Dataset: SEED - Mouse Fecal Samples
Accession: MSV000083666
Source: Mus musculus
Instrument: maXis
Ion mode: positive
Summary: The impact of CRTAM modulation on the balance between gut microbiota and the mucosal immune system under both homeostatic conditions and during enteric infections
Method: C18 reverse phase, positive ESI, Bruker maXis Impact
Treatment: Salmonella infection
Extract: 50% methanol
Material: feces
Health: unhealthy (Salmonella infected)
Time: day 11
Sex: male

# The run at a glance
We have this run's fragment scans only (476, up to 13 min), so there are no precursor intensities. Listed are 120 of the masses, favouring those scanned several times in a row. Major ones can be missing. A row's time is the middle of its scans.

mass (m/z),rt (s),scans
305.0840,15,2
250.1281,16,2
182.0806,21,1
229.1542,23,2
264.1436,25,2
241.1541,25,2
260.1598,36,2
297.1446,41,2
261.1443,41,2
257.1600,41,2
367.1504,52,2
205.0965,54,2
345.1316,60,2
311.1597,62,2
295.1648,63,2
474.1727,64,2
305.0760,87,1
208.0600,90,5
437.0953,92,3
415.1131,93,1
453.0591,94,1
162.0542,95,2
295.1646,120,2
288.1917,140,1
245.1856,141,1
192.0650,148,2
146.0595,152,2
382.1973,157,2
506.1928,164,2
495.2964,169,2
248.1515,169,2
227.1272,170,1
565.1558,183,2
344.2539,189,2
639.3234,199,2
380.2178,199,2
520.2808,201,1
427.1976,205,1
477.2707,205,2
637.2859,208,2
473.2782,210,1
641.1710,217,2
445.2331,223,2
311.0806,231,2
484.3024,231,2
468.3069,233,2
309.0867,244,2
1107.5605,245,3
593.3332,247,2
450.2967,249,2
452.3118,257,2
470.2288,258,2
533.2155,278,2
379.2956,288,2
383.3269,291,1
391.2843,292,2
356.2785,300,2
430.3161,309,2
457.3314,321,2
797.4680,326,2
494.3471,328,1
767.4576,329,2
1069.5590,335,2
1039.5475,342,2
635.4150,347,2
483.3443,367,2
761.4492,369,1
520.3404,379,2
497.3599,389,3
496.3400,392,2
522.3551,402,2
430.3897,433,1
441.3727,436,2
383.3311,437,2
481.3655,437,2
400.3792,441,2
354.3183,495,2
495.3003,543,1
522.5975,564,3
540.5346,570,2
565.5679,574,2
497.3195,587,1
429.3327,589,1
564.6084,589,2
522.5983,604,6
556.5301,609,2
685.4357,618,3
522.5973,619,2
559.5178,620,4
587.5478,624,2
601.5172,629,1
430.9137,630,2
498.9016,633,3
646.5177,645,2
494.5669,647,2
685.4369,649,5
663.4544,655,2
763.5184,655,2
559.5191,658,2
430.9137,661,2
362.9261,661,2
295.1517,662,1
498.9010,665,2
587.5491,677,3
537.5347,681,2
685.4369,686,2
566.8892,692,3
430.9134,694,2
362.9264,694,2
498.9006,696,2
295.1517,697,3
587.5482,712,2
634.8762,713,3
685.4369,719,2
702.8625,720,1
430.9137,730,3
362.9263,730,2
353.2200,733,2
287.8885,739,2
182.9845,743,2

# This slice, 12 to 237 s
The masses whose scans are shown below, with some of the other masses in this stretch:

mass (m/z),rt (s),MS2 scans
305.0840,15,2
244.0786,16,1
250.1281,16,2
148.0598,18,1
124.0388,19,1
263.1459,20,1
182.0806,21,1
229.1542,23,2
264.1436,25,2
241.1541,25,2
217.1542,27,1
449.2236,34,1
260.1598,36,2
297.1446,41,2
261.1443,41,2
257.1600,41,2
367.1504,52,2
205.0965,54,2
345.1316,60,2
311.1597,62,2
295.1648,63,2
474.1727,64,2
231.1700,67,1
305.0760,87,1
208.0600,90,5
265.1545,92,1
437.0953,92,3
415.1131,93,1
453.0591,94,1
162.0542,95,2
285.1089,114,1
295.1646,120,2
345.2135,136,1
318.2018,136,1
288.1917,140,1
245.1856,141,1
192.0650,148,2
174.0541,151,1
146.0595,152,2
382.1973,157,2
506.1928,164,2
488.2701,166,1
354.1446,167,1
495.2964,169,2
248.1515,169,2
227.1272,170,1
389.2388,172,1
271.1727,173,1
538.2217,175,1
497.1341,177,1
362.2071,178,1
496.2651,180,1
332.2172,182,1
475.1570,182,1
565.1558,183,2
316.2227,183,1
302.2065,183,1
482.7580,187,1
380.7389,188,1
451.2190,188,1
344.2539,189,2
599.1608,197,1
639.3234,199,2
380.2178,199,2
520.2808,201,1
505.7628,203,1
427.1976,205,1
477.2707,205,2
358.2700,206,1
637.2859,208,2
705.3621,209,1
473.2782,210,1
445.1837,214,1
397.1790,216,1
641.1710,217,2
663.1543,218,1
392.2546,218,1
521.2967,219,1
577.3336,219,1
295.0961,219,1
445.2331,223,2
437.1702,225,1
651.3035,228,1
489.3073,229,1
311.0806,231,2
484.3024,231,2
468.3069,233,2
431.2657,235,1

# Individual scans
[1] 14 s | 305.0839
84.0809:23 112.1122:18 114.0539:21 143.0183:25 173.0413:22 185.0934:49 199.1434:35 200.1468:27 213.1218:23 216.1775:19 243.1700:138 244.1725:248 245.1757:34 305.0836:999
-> Fragments with one fitting formula: 114.0539 C5H8NO2+, 84.0809 C5H10N+.

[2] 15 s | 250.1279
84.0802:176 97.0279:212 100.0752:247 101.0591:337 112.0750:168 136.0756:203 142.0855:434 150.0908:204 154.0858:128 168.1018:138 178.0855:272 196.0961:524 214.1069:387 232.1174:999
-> Level 3: related to the [M+H]+ ion of a known compound, CC(CO)NC(C=O)C(O)C(O)C(O)CO, with +C (+12.0000 Da). Likely C10H19NO6, observed as [M+H]+. Treat the relationship as a lead only.
Peak formulas, by exact mass: 232.1174 = C10H18NO5+ (H2O lost); 214.1069 = C10H16NO4+ (2 H2O lost); 196.0961 = C10H14NO3+ (3 H2O lost); 178.0855 = C10H12NO2+; 168.1018 = C9H14NO2+; 154.0858 = C8H12NO2+; 150.0908 = C9H12NO+; 142.0855 = C7H12NO2+; 136.0756 = C8H10NO+; 112.0750 = C6H10NO+; 100.0752 = C5H10NO+; 97.0279 = C5H5O2+; 84.0802 = C5H10N+

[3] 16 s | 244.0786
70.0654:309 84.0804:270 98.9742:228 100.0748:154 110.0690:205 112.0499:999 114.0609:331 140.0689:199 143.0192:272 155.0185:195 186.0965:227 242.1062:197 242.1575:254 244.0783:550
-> C8H15NNaO6+; most likely C8H15NO6 as [M+Na]+. No structure assigned. Confidence 0.91. Likely class: Organooxygen compounds. This ion alone may not settle the call.
Peak formulas, by exact mass: 244.0783 = C8H15NNaO6+ (precursor); 100.0748 = C5H10NO+; 84.0804 = C5H10N+; 70.0654 = C4H8N+

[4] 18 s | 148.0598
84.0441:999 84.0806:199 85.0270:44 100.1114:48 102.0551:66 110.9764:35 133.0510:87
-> C5H9NO4, seen as [M+H]+; assigned to glutamic acid, NC(CCC(=O)O)C(=O)O. Confidence 0.97. Likely class: Carboxylic acids and derivatives.
Peak formulas, by exact mass: 102.0551 = C4H8NO2+ (CH2O2 lost); 85.0270 = C4H5O2+ (CH5NO2 lost); 84.0441 = C4H6NO+ (CH2O2 + H2O lost)
Structure candidates for C5H9NO4 [M+H]+, most likely first: glutamic acid, NC(CCC(=O)O)C(=O)O, p=0.97; not listed, p=0.03

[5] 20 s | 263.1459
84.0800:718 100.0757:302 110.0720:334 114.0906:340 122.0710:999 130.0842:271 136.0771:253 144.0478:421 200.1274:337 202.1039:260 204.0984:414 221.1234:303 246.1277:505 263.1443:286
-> Ion formula probably C8H19N6O4+. Confidence 0.59.
Peak formulas, by exact mass: 263.1443 = C8H19N6O4+ (precursor); 221.1234 = C7H17N4O4+ (CH2N2 lost); 122.0710 = C6H8N3+; 100.0757 = C5H10NO+; 84.0800 = C5H10N+
Structure candidates for C8H18N6O4 [M+H]+, most likely first: Streptidine, NC(N)=NC1C(O)C(O)C(O)C(N=C(N)N)C1O, p=0.48; not listed, p=0.52

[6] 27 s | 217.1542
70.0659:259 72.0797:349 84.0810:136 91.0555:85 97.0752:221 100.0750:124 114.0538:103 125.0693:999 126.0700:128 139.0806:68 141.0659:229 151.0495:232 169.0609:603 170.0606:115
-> The ion is C10H21N2O3+. This scan alone may not settle the call. Some main peaks are unassigned, so the spectrum may be mixed.

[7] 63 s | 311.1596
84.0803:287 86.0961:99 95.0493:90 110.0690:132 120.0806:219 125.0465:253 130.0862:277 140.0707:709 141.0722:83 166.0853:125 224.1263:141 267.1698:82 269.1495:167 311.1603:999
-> Ion formula probably C15H23N2O5+. This spectrum alone may not be enough to confirm it. Confidence 0.73.
Peak formulas, by exact mass: 311.1603 = C15H23N2O5+ (precursor); 269.1495 = C13H21N2O4+ (C2H2O lost); 267.1698 = C14H23N2O3+ (CO2 lost); 224.1263 = C12H18NO3+ (C3H5NO2 lost); 166.0853 = C9H12NO2+; 140.0707 = C7H10NO2+; 130.0862 = C6H12NO2+; 125.0465 = C6H7NO2+•; 120.0806 = C8H10N+; 95.0493 = C6H7O+; 86.0961 = C5H12N+; 84.0803 = C5H10N+

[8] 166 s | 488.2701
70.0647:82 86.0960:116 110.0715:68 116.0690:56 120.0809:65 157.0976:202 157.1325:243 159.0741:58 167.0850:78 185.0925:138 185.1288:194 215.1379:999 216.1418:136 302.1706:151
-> Fragments with one fitting formula: 120.0809 C8H10N+, 86.0960 C5H12N+, 70.0647 C4H8N+.

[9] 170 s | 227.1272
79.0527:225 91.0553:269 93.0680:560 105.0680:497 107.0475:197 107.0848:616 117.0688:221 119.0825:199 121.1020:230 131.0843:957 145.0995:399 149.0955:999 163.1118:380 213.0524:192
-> C12H19O4+; most likely C12H18O4 as [M+H]+. No structure assigned. This scan alone may not settle the call. Confidence 0.87.
Peak formulas, by exact mass: 163.1118 = C11H15O+ (CH2O2 + H2O lost); 149.0955 = C10H13O+ (C2H6O3 lost); 145.0995 = C11H13+; 131.0843 = C10H11+; 117.0688 = C9H9+; 107.0848 = C8H11+
Structure candidates for C12H18O4 [M+H]+, most likely first: 12-hydroxyjasmonic acid, O=C(O)CC1CCC(=O)C1CC=CCCO, p=0.15; 5-[4-(5-oxooxolan-2-yl)butyl]oxolan-2-one, O=C1CCC(CCCCC2CCC(=O)O2)O1, p=0.09; 3-(2-oxo-1-oxaspiro[4.5]decan-4-yl)propanoic acid, O=C(O)CCC1CC(=O)OC12CCCCC2, p=0.03; not listed, p=0.73

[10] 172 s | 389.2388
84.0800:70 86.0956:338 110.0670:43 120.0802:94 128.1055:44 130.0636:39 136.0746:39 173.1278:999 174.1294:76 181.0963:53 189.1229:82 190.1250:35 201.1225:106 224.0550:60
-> Ion formula probably C17H33N4O6+. Confidence 0.69.
Peak formulas, by exact mass: 201.1225 = C9H17N2O3+; 189.1229 = C8H17N2O3+; 181.0963 = C9H13N2O2+; 173.1278 = C8H17N2O2+; 120.0802 = C8H10N+; 86.0956 = C5H12N+; 84.0800 = C5H10N+

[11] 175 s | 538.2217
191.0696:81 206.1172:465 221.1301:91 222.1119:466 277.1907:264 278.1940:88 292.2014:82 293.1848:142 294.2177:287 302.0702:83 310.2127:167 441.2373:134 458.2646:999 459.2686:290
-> C25H36N3O8S+; most likely C25H35N3O8S as [M+H]+. No structure assigned. Confidence 0.85.
Peak formulas, by exact mass: 458.2646 = C25H36N3O5+ (SO3 lost); 441.2373 = C25H33N2O5+ (H3NO3S lost); 293.1848 = C16H25N2O3+; 292.2014 = C16H26N3O2+; 277.1907 = C16H25N2O2+; 222.1119 = C12H16NO3+; 221.1301 = C9H21N2O2S+; 206.1172 = C12H16NO2+; 191.0696 = C11H11O3+

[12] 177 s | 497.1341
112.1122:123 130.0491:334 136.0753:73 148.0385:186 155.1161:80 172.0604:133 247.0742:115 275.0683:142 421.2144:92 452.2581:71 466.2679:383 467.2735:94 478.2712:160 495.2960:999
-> Ion formula probably C20H25N4O9S+. Some main peaks are unassigned, so the spectrum may be mixed.

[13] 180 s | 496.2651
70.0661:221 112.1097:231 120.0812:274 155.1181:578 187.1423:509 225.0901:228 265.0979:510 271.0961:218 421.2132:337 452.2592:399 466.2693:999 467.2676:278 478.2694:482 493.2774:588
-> Not annotated.

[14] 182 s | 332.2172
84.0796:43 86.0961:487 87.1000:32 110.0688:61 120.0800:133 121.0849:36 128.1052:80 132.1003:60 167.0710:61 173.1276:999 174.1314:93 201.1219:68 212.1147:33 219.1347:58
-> C15H30N3O5+; most likely C15H29N3O5 as [M+H]+. No structure assigned. Confidence 0.94. Likely class: Carboxylic acids and derivatives.
Peak formulas, by exact mass: 201.1219 = C9H17N2O3+; 173.1276 = C8H17N2O2+; 132.1003 = C6H14NO2+; 120.0800 = C8H10N+; 86.0961 = C5H12N+; 84.0796 = C5H10N+
Structure candidates for C15H29N3O5 [M+H]+, most likely first: Ser-Ile-Ile, CCC(C)C(NC(=O)C(NC(=O)C(N)CO)C(C)CC)C(=O)O, p=0.16; Ser-Ile-Leu, CCC(C)C(NC(=O)C(N)CO)C(=O)NC(CC(C)C)C(=O)O, p=0.10; Ser-Leu-Leu, CC(C)CC(NC(=O)C(CC(C)C)NC(=O)C(N)CO)C(=O)O, p=0.04; Ser-Leu-Ile, CCC(C)C(NC(=O)C(CC(C)C)NC(=O)C(N)CO)C(=O)O, p=0.04; not listed, p=0.66

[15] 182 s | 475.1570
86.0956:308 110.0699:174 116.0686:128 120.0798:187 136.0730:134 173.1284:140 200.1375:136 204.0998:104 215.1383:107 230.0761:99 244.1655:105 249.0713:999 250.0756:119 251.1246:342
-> Fragments with one fitting formula: 120.0798 C8H10N+, 86.0956 C5H12N+. Often a marker: 120.0798 (phenylalanine immonium), 86.0956 (leucine or isoleucine immonium); isomers are possible.

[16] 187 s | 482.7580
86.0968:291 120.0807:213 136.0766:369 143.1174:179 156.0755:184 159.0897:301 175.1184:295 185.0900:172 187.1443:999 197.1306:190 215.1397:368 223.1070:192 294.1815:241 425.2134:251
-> Fragments with one fitting formula: 156.0755 C6H10N3O2+, 143.1174 C7H15N2O+, 120.0807 C8H10N+, 86.0968 C5H12N+. Often a marker: 120.0807 (phenylalanine immonium), 86.0968 (leucine or isoleucine immonium); isomers are possible.

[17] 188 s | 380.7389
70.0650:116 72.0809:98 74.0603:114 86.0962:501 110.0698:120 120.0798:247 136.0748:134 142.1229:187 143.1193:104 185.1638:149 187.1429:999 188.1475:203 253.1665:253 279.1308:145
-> Fragments with one fitting formula: 120.0798 C8H10N+, 86.0962 C5H12N+, 74.0603 C3H8NO+, 72.0809 C4H10N+, 70.0650 C4H8N+. Often a marker: 120.0798 (phenylalanine immonium), 86.0962 (leucine or isoleucine immonium); isomers are possible.

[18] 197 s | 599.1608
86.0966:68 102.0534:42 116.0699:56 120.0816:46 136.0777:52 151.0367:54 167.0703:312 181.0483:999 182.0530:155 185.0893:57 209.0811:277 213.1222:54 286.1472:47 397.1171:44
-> Fragments with one fitting formula: 167.0703 C9H11O3+, 116.0699 C5H10NO2+, 86.0966 C5H12N+.

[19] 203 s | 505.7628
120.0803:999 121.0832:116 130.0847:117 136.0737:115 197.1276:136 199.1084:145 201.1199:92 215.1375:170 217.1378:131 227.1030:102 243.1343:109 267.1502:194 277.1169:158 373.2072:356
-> Fragments with one fitting formula: 120.0803 C8H10N+. Often a marker: 120.0803 (phenylalanine immonium); isomers are possible.

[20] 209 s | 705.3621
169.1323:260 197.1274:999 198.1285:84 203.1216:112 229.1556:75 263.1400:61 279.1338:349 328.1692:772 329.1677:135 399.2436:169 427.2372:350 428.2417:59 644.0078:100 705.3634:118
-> C34H53N6O8S+; most likely C34H52N6O8S as [M+H]+. No structure assigned. Confidence 0.80. Likely class: Polypeptides.
Peak formulas, by exact mass: 705.3634 = C34H53N6O8S+ (precursor); 197.1274 = C10H17N2O2+; 169.1323 = C9H17N2O+
Structure candidates for C34H52N6O8S [M+H]+, most likely first: CSCCC(NC(=O)C(NC(=O)C1CCCN1)C(C)C)C(=O)NC(C(=O)N1CCCC1C(=O)NC(Cc1ccc(O)cc1)C(=O)O)C(C)C (in silico), p=0.11; not listed, p=0.89

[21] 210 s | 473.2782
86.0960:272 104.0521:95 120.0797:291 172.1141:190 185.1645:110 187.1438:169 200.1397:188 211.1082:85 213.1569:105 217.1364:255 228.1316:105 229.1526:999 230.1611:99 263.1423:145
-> C22H41N4O5S+; most likely C22H40N4O5S as [M+H]+. No structure assigned. Confidence 0.82.
Peak formulas, by exact mass: 229.1526 = C11H21N2O3+; 217.1364 = C10H21N2OS+; 187.1438 = C9H19N2O2+; 185.1645 = C10H21N2O+; 172.1141 = C9H18NS+; 120.0797 = C8H10N+; 104.0521 = C4H10NS+; 86.0960 = C5H12N+

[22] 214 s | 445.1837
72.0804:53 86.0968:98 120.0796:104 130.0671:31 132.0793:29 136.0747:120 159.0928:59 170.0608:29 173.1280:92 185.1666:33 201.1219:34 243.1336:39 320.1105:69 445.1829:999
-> Fragments with one fitting formula: 132.0793 C9H10N+, 120.0796 C8H10N+, 86.0968 C5H12N+, 72.0804 C4H10N+. Often a marker: 120.0796 (phenylalanine immonium), 86.0968 (leucine or isoleucine immonium); isomers are possible.

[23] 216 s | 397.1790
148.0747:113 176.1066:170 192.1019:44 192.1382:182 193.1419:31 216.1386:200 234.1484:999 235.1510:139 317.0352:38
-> Ion formula probably C19H29N2O5S+. Confidence 0.56.
Peak formulas, by exact mass: 234.1484 = C14H20NO2+; 192.1382 = C12H18NO+; 192.1019 = C11H14NO2+; 176.1066 = C11H14NO+; 148.0747 = C9H10NO+

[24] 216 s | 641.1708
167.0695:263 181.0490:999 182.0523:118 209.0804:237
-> Ion formula probably C28H33O17+. Confidence 0.67.
Peak formulas, by exact mass: 209.0804 = C11H13O4+; 181.0490 = C9H9O4+; 167.0695 = C9H11O3+

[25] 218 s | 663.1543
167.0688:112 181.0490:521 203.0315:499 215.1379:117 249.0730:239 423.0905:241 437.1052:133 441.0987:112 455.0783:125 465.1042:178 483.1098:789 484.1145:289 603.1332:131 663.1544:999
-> Precursor loses C2H4O2 to 603.1332.

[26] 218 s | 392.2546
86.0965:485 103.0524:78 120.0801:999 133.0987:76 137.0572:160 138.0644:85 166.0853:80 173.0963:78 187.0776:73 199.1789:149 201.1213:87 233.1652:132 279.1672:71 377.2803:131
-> C21H34N3O4+; most likely C21H33N3O4 as [M+H]+. No structure assigned. Confidence 0.76.
Peak formulas, by exact mass: 199.1789 = C11H23N2O+; 166.0853 = C9H12NO2+; 137.0572 = C6H7N3O+•; 120.0801 = C8H10N+; 86.0965 = C5H12N+
Structure candidates for C21H33N3O4 [M+H]+, most likely first: Leu-Phe-Leu, CC(C)CC(N)C(=O)NC(Cc1ccccc1)C(=O)NC(CC(C)C)C(=O)O, p=0.15; Leu-Leu-Phe, CC(C)CC(N)C(=O)NC(CC(C)C)C(=O)NC(Cc1ccccc1)C(=O)O, p=0.12; Ile-Phe-Leu, CCC(C)C(N)C(=O)NC(Cc1ccccc1)C(=O)NC(CC(C)C)C(=O)O, p=0.06; Ile-Phe-Ile, CCC(C)C(N)C(=O)NC(Cc1ccccc1)C(=O)NC(C(=O)O)C(C)CC, p=0.06; Leu-Phe-Ile, CCC(C)C(NC(=O)C(Cc1ccccc1)NC(=O)C(N)CC(C)C)C(=O)O, p=0.06; not listed, p=0.55

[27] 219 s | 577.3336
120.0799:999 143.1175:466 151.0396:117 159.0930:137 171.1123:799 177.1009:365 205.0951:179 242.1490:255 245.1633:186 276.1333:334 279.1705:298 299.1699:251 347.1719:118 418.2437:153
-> C28H45N6O7+; most likely C28H44N6O7 as [M+H]+. No structure assigned. Confidence 0.84.
Peak formulas, by exact mass: 418.2437 = C21H32N5O4+; 347.1719 = C19H25NO5+•; 299.1699 = C13H23N4O4+; 279.1705 = C15H23N2O3+; 276.1333 = C14H18N3O3+; 245.1633 = C15H21N2O+; 242.1490 = C11H20N3O3+; 177.1009 = C10H13N2O+; 171.1123 = C8H15N2O2+; 143.1175 = C7H15N2O+; 120.0799 = C8H10N+

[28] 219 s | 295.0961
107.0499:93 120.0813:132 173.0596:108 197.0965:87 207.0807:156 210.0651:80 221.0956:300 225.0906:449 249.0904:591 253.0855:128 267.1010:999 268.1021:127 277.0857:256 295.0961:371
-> Precursor loses CO to 267.1010, C2H2O to 253.0855, CH2O2 to 249.0904, C2H2O3 to 221.0956.

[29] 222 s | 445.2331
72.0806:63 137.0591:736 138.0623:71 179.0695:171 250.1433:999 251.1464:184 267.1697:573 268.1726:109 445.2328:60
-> Tentatively JBIR-94, COc1cc(CCC(=O)NCCCCNC(=O)CCc2ccc(O)c(OC)c2)ccc1O (C24H32N2O6, [M+H]+). Confidence 0.69. Likely class: Phenols.
Peak formulas, by exact mass: 445.2328 = C24H33N2O6+ (precursor); 267.1697 = C14H23N2O3+; 250.1433 = C14H20NO3+; 179.0695 = C10H11O3+; 137.0591 = C8H9O2+; 72.0806 = C4H10N+
Structure candidates for C24H32N2O6 [M+H]+, most likely first: JBIR-94, COc1cc(CCC(=O)NCCCCNC(=O)CCc2ccc(O)c(OC)c2)ccc1O, p=0.69; not listed, p=0.31

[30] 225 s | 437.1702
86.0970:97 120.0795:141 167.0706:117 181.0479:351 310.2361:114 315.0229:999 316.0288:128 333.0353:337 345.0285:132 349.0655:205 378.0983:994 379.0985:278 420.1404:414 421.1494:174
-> Precursor loses NH3 to 420.1404. Fragments with one fitting formula: 120.0795 C8H10N+.

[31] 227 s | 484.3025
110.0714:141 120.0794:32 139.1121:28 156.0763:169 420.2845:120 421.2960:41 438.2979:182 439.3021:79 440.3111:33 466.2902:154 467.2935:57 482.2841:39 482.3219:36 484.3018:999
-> C24H42N3O7+; most likely C24H41N3O7 as [M+H]+. No structure assigned. This scan alone may not settle the call. Confidence 0.74.
Peak formulas, by exact mass: 484.3018 = C24H42N3O7+ (precursor); 466.2902 = C24H40N3O6+ (H2O lost); 440.3111 = C23H42N3O5+ (CO2 lost); 420.2845 = C23H38N3O4+ (CH2O2 + H2O lost); 156.0763 = C6H10N3O2+; 120.0794 = C8H10N+; 110.0714 = C5H8N3+

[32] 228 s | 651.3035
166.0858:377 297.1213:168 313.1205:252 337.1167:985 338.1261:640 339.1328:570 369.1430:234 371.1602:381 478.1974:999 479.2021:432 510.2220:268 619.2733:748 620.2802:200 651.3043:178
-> C34H43N4O9+; most likely C34H42N4O9 as [M+H]+. No structure assigned. Confidence 0.87.
Peak formulas, by exact mass: 651.3043 = C34H43N4O9+ (precursor); 620.2802 = C33H40N4O8+•; 619.2733 = C33H39N4O8+ (CH4O lost); 510.2220 = C27H32N3O7+; 371.1602 = C20H23N2O5+; 369.1430 = C20H21N2O5+; 339.1328 = C19H19N2O4+; 338.1261 = C22H16N3O+; 337.1167 = C19H17N2O4+; 313.1205 = C22H17O2+; 297.1213 = C17H17N2O3+; 166.0858 = C9H12NO2+
Structure candidates for C34H42N4O9 [M+H]+, most likely first: COC(=O)C1C(=O)c2c([nH]c(CC3NC(=O)C(C)=C3CCO)c2C)C1c1[nH]c(CC2NC(=O)C(CCO)=C2C)c(C)c1CCC(=O)O (in silico), p=0.17; not listed, p=0.83

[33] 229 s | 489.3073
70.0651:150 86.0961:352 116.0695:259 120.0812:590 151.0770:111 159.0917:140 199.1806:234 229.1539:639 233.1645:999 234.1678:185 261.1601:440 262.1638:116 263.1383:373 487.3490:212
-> C26H41N4O5+; most likely C26H40N4O5 as [M+H]+. No structure assigned. This scan alone may not settle the call. Confidence 0.90.
Peak formulas, by exact mass: 263.1383 = C14H19N2O3+; 233.1645 = C14H21N2O+; 229.1539 = C11H21N2O3+; 159.0917 = C10H11N2+; 116.0695 = C5H10NO2+; 86.0961 = C5H12N+; 70.0651 = C4H8N+

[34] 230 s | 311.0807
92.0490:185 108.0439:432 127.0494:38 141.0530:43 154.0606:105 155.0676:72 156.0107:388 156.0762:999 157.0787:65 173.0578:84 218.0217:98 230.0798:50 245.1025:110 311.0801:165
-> Likely Sulfadimethoxine, COc1cc(NS(=O)(=O)c2ccc(N)cc2)nc(OC)n1 (C12H14N4O4S, [M+H]+). Confidence 0.79. Likely class: Benzene and substituted derivatives.
Peak formulas, by exact mass: 311.0801 = C12H15N4O4S+ (precursor); 245.1025 = C12H13N4O2+ (H2O2S lost); 218.0217 = C6H8N3O4S+ (C6H7N lost); 156.0762 = C6H10N3O2+; 156.0107 = C6H6NO2S+; 154.0606 = C6H8N3O2+; 108.0439 = C6H6NO+; 92.0490 = C6H6N+
Structure candidates for C12H14N4O4S [M+H]+, most likely first: Sulfadimethoxine, COc1cc(NS(=O)(=O)c2ccc(N)cc2)nc(OC)n1, p=0.79; sulphamoprine, COc1cc(OC)nc(NS(=O)(=O)c2ccc(N)cc2)n1, p=0.09; Sulfadoxine, COc1ncnc(NS(=O)(=O)c2ccc(N)cc2)c1OC, p=0.05; not listed, p=0.07

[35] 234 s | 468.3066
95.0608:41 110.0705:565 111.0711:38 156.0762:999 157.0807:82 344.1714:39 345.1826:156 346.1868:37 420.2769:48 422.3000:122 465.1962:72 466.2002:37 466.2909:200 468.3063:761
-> C24H42N3O6+; most likely C24H41N3O6 as [M+H]+. No structure assigned. This scan alone may not settle the call. Confidence 0.71.
Peak formulas, by exact mass: 468.3063 = C24H42N3O6+ (precursor); 422.3000 = C23H40N3O4+ (CH2O2 lost); 156.0762 = C6H10N3O2+; 110.0705 = C5H8N3+; 95.0608 = C5H7N2+

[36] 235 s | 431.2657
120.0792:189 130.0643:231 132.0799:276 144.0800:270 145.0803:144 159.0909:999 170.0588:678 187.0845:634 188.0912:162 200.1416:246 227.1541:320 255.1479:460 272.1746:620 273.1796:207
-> Tentatively CCC(C)C(NC(=O)C(N)Cc1c[nH]c2ccccc12)C(=O)NC(CC(C)C)C(=O)O or a related isomer (C23H34N4O4, [M+H]+). Confidence 0.52.
Peak formulas, by exact mass: 272.1746 = C16H22N3O+; 255.1479 = C16H19N2O+; 227.1541 = C15H19N2+; 200.1416 = C14H18N+; 188.0912 = C8H14NO4+; 170.0588 = C11H8NO+; 159.0909 = C10H11N2+; 144.0800 = C10H10N+; 132.0799 = C9H10N+; 130.0643 = C9H8N+
Structure candidates for C23H34N4O4 [M+H]+, most likely first: CCC(C)C(NC(=O)C(N)Cc1c[nH]c2ccccc12)C(=O)NC(CC(C)C)C(=O)O, p=0.12; CCC(C)C(NC(=O)C(CC(C)C)NC(=O)C(N)Cc1c[nH]c2ccccc12)C(=O)O, p=0.11; CCC(C)C(NC(=O)C(NC(=O)C(N)Cc1c[nH]c2ccccc12)C(C)CC)C(=O)O, p=0.09; CC(C)CC(NC(=O)C(CC(C)C)NC(=O)C(N)Cc1c[nH]c2ccccc12)C(=O)O, p=0.09; not listed, p=0.59

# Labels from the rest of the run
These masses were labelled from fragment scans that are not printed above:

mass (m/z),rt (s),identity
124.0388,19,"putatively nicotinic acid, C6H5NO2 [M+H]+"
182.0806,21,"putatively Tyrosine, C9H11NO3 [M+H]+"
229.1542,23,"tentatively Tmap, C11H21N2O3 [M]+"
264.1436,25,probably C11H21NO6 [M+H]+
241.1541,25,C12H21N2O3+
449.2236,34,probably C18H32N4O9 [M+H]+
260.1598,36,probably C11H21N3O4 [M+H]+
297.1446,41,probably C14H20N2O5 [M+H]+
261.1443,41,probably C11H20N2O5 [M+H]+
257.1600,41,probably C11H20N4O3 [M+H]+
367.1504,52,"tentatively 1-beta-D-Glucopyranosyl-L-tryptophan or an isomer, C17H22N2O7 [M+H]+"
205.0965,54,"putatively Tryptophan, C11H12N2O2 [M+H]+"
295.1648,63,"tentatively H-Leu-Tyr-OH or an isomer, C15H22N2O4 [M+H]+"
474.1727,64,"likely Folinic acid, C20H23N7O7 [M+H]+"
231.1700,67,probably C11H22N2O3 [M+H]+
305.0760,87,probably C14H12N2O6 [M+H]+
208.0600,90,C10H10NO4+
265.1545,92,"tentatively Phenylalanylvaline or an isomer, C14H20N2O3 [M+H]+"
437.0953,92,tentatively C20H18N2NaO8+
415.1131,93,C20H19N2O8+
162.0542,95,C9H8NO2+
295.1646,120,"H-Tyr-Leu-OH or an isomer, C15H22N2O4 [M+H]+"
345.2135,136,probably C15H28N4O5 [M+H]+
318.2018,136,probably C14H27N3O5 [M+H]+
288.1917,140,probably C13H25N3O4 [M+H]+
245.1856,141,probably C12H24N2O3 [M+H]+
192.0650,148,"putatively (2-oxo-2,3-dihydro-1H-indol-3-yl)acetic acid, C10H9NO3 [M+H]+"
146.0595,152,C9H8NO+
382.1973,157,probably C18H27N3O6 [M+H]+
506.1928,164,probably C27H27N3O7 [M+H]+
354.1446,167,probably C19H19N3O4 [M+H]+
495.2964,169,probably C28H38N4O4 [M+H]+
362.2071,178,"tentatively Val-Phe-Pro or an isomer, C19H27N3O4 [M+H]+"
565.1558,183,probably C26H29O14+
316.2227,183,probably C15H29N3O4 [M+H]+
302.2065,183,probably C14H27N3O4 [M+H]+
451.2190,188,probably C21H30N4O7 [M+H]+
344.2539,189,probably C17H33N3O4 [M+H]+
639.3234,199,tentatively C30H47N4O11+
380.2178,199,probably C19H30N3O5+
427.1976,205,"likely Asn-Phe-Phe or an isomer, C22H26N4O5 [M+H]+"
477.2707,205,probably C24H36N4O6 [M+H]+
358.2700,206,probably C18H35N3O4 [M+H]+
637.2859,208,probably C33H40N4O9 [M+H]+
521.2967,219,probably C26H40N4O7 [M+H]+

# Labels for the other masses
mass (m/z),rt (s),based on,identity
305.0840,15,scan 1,no label
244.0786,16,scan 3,probably C8H15NO6 [M+Na]+
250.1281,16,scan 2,probably C10H19NO6 [M+H]+
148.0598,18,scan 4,"glutamic acid, C5H9NO4 [M+H]+"
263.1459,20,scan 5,tentatively C8H19N6O4+
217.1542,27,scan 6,probably C10H21N2O3+ (the spectrum may be mixed)
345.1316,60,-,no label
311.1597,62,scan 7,tentatively C15H23N2O5+
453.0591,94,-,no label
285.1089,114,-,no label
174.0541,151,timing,"probably [M+H-H2O]+ of the molecule that gives 192.0650 (putatively (2-oxo-2,3-dihydro-1H-indol-3-yl)acetic acid)"
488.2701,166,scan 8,no label
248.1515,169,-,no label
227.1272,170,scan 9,probably C12H18O4 [M+H]+
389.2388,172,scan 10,tentatively C17H33N4O6+
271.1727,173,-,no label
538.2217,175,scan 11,probably C25H35N3O8S [M+H]+
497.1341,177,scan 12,tentatively C20H25N4O9S+ (the spectrum may be mixed)
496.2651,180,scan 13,no label
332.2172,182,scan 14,probably C15H29N3O5 [M+H]+
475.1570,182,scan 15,no label
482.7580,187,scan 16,no label
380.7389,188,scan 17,no label
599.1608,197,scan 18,no label
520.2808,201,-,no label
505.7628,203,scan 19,no label
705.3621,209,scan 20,probably C34H52N6O8S [M+H]+
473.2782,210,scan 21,probably C22H40N4O5S [M+H]+
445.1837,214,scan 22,no label
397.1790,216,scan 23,tentatively C19H29N2O5S+
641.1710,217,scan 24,tentatively C28H33O17+
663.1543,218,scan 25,no label
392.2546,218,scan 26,probably C21H33N3O4 [M+H]+
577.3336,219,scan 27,probably C28H44N6O7 [M+H]+
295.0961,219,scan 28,no label
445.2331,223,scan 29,"tentatively JBIR-94, C24H32N2O6 [M+H]+"
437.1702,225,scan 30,no label
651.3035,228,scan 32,probably C34H42N4O9 [M+H]+
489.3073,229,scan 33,probably C26H40N4O5 [M+H]+
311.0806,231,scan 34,"likely Sulfadimethoxine, C12H14N4O4S [M+H]+, often an added standard"
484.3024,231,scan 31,probably C24H41N3O7 [M+H]+
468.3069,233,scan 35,probably C24H41N3O6 [M+H]+
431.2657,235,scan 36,"tentatively CCC(C)C(NC(=O)C(N)Cc1c[nH]c2ccccc12)C(=O)NC(CC(C)C)C(=O)O or an isomer, C23H34N4O4 [M+H]+"

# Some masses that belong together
- At 148 s, 2 masses probably come from one molecule, putatively (2-oxo-2,3-dihydro-1H-indol-3-yl)acetic acid (C10H9NO3): 192.0650 [M+H]+ and 174.0541 [M+H-H2O]+.